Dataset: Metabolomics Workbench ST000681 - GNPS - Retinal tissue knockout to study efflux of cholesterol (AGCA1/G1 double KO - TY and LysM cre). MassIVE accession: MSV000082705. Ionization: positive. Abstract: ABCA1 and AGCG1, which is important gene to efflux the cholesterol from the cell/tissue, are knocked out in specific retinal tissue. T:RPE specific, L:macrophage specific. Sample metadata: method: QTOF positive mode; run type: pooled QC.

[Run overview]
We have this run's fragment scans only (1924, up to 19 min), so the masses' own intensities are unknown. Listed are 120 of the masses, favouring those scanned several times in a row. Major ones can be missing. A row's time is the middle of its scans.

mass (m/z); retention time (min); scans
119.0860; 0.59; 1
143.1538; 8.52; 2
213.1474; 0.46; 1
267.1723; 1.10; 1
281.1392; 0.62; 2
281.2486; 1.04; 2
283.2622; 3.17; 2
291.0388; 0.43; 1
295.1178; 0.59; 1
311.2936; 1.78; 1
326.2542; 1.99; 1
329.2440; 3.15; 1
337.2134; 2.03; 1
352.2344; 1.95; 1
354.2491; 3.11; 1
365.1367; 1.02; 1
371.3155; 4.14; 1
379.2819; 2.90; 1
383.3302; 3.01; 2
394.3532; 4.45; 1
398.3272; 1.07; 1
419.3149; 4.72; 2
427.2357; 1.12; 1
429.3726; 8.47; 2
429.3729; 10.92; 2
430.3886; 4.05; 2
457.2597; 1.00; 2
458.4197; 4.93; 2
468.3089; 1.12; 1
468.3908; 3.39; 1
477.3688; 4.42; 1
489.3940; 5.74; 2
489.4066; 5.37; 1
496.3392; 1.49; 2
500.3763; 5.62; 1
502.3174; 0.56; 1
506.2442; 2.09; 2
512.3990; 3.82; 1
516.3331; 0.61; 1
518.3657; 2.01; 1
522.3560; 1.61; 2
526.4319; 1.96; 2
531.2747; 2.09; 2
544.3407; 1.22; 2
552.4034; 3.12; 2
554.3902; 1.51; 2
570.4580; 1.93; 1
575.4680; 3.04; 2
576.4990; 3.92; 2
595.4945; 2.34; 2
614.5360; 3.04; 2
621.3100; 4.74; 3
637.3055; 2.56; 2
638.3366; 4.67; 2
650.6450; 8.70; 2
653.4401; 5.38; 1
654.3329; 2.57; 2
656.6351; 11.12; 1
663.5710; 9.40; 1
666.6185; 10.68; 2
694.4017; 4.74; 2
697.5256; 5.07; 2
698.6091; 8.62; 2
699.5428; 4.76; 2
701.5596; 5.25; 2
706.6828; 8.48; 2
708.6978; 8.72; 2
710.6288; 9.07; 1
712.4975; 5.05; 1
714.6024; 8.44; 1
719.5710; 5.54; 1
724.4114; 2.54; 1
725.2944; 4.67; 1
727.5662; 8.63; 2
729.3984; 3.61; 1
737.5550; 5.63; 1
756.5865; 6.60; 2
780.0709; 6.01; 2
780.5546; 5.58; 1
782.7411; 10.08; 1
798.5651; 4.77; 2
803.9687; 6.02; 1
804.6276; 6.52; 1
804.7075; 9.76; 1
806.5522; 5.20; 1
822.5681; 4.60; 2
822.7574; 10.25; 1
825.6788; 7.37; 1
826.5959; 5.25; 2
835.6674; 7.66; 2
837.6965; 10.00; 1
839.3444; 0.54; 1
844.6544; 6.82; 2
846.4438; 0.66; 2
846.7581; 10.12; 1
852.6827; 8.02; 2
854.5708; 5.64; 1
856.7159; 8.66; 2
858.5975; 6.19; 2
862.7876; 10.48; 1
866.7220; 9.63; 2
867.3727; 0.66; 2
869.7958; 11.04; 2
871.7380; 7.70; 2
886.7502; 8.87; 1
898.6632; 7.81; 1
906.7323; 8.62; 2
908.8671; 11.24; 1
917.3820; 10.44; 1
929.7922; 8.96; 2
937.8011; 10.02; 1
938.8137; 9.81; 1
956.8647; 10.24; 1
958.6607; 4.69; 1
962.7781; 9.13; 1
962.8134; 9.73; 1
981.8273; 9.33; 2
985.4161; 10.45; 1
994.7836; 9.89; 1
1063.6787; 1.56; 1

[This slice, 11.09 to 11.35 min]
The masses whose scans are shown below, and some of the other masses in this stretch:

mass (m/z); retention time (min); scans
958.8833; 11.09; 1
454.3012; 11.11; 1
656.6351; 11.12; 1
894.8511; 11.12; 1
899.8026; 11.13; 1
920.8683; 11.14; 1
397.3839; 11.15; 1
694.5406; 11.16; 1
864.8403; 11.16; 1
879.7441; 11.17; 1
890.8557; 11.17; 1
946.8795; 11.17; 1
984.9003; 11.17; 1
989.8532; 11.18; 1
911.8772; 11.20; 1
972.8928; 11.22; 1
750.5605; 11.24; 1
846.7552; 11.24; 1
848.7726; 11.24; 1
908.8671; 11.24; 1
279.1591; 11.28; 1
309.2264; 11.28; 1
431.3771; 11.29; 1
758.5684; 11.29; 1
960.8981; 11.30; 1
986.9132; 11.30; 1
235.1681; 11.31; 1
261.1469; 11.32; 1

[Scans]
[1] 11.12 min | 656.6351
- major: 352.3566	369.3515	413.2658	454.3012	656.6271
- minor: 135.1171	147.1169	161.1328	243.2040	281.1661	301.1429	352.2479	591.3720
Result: Lipid: CE 17:0 (C44H78O2, [M+NH4]+).
Peak assignments:
  656.6271: C44H82NO2+ (precursor)
  369.3515: C27H45+
  352.3566: C23H46NO+

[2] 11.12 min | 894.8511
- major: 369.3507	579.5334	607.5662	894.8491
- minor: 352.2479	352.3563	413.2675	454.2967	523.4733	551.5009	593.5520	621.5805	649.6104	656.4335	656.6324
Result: Lipid: TG 53:0 (C56H108O6, [M+NH4]+). Only the total of carbons and double bonds is known.
Peak assignments:
  894.8491: C56H112NO6+ (precursor)
  621.5805: C40H77O4+
  607.5662: C39H75O4+
  593.5520: C38H73O4+
  579.5334: C37H71O4+
  369.3507: C27H45+

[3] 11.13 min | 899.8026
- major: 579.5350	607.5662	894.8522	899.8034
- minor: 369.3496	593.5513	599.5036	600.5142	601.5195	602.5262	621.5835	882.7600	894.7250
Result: Appears at about the same time as scan 2, and the two masses fit one molecule, C56H108O6, as [M+NH4]+ there and [M+Na]+ here. So this ion is probably C56H108NaO6+.

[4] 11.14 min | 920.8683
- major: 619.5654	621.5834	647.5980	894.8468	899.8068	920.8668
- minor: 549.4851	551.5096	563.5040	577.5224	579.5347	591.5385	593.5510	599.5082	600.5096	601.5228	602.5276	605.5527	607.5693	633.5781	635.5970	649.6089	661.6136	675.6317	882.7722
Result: Best ion formula, uncertain: C58H114NO6+. (p = 0.73).
Peak assignments:
  920.8668: C58H114NO6+ (precursor)
  894.8468: C56H112NO6+ (loss of C2H2)
  675.6317: C44H83O4+
  649.6089: C42H81O4+
  647.5980: C42H79O4+
  621.5834: C40H77O4+
  619.5654: C40H75O4+
  607.5693: C39H75O4+
  605.5527: C39H73O4+
  579.5347: C37H71O4+
  577.5224: C37H69O4+
  563.5040: C36H67O4+
  549.4851: C35H65O4+

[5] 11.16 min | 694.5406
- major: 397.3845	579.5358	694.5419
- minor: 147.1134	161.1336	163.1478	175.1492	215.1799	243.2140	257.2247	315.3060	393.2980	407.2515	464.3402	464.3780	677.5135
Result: Best ion formula, uncertain: C37H77NO8P+. The call may need more than this one scan.

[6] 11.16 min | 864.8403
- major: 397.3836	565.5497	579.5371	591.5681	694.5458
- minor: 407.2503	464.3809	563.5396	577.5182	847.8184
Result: Likely formula C55H106O5 ([M+NH4]+, ion C55H110NO5+). (p = 1.00).
Peak assignments:
  591.5681: C39H75O3+
  579.5371: C37H71O4+
  563.5396: C37H71O3+
  397.3836: C29H49+

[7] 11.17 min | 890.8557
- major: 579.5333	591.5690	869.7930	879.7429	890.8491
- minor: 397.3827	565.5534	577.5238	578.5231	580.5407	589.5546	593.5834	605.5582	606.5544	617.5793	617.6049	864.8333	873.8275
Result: Best ion formula, uncertain: C57H112NO5+. Much of the strong signal is not assigned to this ion.

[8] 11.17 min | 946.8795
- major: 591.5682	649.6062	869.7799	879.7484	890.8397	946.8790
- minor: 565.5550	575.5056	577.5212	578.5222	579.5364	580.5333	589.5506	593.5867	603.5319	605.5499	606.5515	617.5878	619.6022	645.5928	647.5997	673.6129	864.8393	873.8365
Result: [M+NH4]+ of TG 57:2, C60H112O6 (rule-based lipid annotation).
Peak assignments:
  946.8790: C60H116NO6+ (precursor)
  864.8393: C55H110NO5+ (loss of C5H6O)
  673.6129: C44H81O4+
  647.5997: C42H79O4+
  617.5878: C41H77O3+
  605.5499: C39H73O4+
  603.5319: C39H71O4+
  593.5867: C39H77O3+
  591.5682: C39H75O3+
  589.5506: C39H73O3+
  579.5364: C37H71O4+
  577.5212: C37H69O4+
  575.5056: C37H67O4+
  565.5550: C37H73O3+

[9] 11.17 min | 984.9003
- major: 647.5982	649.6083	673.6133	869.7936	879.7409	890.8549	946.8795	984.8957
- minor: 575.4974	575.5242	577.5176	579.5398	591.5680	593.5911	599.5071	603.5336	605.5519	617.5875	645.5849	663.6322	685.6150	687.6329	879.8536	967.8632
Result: Ion formula C63H118NO6+; adduct and structure open. A better scan would help confirm this. (p = 0.97).
Peak assignments:
  984.8957: C63H118NO6+ (precursor)
  946.8795: C60H116NO6+ (loss of C3H2)
  890.8549: C57H112NO5+ (loss of C6H6O)
  869.7936: C57H105O5+
  673.6133: C44H81O4+
  649.6083: C42H81O4+
  647.5982: C42H79O4+
  645.5849: C42H77O4+
  617.5875: C41H77O3+
  603.5336: C39H71O4+
  591.5680: C39H75O3+
  577.5176: C37H69O4+
  575.5242: C34H71O6+

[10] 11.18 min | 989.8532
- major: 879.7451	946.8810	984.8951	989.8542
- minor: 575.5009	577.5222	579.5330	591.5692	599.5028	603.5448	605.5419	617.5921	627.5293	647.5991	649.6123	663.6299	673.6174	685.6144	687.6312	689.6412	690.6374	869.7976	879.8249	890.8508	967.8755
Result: Ion formula C63H114NaO6+; adduct and structure open. This ion alone may not settle the call.

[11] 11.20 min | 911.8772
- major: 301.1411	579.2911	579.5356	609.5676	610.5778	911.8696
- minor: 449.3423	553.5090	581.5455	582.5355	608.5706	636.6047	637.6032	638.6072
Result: Best ion formula, uncertain: C56H115N2O6+. This ion alone may not settle the call.

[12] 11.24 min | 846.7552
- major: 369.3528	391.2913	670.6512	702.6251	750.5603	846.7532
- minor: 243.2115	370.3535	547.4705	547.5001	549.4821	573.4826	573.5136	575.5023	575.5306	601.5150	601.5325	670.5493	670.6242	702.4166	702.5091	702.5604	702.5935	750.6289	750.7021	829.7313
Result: Best ion formula, uncertain: C53H100NO6+.
Peak assignments:
  846.7532: C53H100NO6+ (precursor)
  670.6512: C45H84NO2+
  575.5023: C37H67O4+
  573.4826: C37H65O4+
  369.3528: C27H45+

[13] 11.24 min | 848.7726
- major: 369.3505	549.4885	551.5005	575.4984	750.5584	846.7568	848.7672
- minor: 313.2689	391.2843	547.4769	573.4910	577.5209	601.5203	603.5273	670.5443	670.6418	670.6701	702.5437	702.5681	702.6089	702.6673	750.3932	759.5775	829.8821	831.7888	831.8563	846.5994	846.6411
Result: Ion formula C53H102NO6+; adduct and structure open. (p = 0.93).
Peak assignments:
  848.7672: C53H102NO6+ (precursor)
  670.6701: C42H88NO4+
  577.5209: C37H69O4+
  575.4984: C37H67O4+
  551.5005: C35H67O4+
  549.4885: C35H65O4+
  391.2843: C24H39O4+
  369.3505: C27H45+

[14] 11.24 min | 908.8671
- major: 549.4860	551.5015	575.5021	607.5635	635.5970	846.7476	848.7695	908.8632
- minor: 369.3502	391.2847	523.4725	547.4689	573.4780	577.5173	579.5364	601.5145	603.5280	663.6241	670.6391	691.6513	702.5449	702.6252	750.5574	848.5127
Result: Level 3: TG 54:0 | C57H110O6 | [M+NH4]+. Sum composition; the individual chains are not resolved.
Peak assignments:
  908.8632: C57H114NO6+ (precursor)
  663.6241: C43H83O4+
  635.5970: C41H79O4+
  607.5635: C39H75O4+
  579.5364: C37H71O4+
  551.5015: C35H67O4+
  523.4725: C33H63O4+
  369.3502: C27H45+

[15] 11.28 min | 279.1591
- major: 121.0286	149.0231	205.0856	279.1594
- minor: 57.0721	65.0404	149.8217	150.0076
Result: [M+H]+ of C16H22O4; a weak lead is Dibutyl phthalate, CCCCOC(=O)c1ccccc1C(=O)OCCCC or something close to it. (p = 0.66).
Peak assignments:
  279.1594: C16H23O4+ (precursor)
  205.0856: C12H13O3+ (loss of C4H10O)
  149.0231: C8H5O3+
  121.0286: C7H5O2+

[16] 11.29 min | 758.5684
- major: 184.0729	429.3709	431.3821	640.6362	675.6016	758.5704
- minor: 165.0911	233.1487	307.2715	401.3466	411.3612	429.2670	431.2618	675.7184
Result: Likely formula C42H80NO8P ([M+H]+, ion C42H81NO8P+). (p = 0.81).
Peak assignments:
  758.5704: C42H81NO8P+ (precursor)
  429.3709: C29H49O2+
  184.0729: C5H15NO4P+

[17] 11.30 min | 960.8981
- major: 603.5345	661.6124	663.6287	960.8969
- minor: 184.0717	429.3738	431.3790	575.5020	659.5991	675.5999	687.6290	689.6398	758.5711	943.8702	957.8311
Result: [M+NH4]+ of TG 58:2, C61H114O6 (rule-based lipid annotation). Sum composition; the individual chains are not resolved.
Peak assignments:
  960.8969: C61H118NO6+ (precursor)
  943.8702: C61H115O6+ (loss of NH3)
  689.6398: C45H85O4+
  687.6290: C45H83O4+
  663.6287: C43H83O4+
  661.6124: C43H81O4+
  659.5991: C43H79O4+
  603.5345: C39H71O4+
  575.5020: C37H67O4+
  429.3738: C29H49O2+

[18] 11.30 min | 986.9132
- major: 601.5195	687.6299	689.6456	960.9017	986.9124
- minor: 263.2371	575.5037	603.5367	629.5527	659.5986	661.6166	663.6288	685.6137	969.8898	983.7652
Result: triacylglycerol; TG 60:3; C63H116O6; [M+NH4]+.
Peak assignments:
  986.9124: C63H120NO6+ (precursor)
  969.8898: C63H117O6+ (loss of NH3)
  689.6456: C45H85O4+
  687.6299: C45H83O4+
  663.6288: C43H83O4+
  661.6166: C43H81O4+
  659.5986: C43H79O4+
  603.5367: C39H71O4+
  601.5195: C39H69O4+
  575.5037: C37H67O4+

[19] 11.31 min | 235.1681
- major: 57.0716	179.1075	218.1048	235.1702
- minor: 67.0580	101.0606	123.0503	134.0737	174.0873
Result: [M+H]+ of C15H22O2, probably 3,5-Ditert-butyl-4-hydroxybenzaldehyde, CC(C)(C)c1cc(C=O)cc(C(C)(C)C)c1O.

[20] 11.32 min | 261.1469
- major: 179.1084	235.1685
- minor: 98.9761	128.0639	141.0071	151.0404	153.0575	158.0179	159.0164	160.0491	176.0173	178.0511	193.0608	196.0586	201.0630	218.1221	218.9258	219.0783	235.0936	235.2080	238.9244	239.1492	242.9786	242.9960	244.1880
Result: Best ion formula, uncertain: C16H21O3+. This ion alone may not settle the call.

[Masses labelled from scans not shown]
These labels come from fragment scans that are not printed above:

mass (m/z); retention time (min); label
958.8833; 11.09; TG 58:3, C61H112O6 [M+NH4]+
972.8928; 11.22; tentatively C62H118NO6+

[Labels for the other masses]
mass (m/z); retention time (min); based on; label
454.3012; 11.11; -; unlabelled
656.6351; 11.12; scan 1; CE 17:0, C44H78O2 [M+NH4]+
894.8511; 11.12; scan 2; TG 53:0, C56H108O6 [M+NH4]+
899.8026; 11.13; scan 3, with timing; probably [M+Na]+ of the molecule that gives 894.8511 (TG 53:0)
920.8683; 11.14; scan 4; tentatively C58H114NO6+
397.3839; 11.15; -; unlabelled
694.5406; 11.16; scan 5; tentatively C37H77NO8P+
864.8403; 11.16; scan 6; probably C55H106O5 [M+NH4]+
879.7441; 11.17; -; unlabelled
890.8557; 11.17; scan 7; tentatively C57H112NO5+ (the spectrum may be mixed)
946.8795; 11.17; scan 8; TG 57:2, C60H112O6 [M+NH4]+
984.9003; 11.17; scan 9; probably C63H118NO6+
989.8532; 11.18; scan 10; probably C63H114NaO6+
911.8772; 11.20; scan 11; tentatively C56H115N2O6+
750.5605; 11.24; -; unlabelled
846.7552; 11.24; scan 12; tentatively C53H100NO6+
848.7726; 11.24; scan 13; C53H102NO6+
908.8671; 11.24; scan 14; TG 54:0, C57H110O6 [M+NH4]+
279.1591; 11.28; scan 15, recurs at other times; tentatively Dibutyl phthalate or an isomer, C16H22O4 [M+H]+, usually a lab contaminant (perhaps background, or a peak's tail)
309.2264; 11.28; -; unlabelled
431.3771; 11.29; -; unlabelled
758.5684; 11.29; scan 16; probably C42H80NO8P [M+H]+
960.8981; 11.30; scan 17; TG 58:2, C61H114O6 [M+NH4]+
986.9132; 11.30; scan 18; TG 60:3, C63H116O6 [M+NH4]+
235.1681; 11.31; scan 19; likely 3,5-Ditert-butyl-4-hydroxybenzaldehyde, C15H22O2 [M+H]+, usually a lab contaminant
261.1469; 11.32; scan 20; tentatively C16H21O3+

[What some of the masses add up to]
- At 11.12 min, 2 masses probably come from one molecule, TG 53:0 (C56H108O6): 894.8511 [M+NH4]+ and 899.8026 [M+Na]+.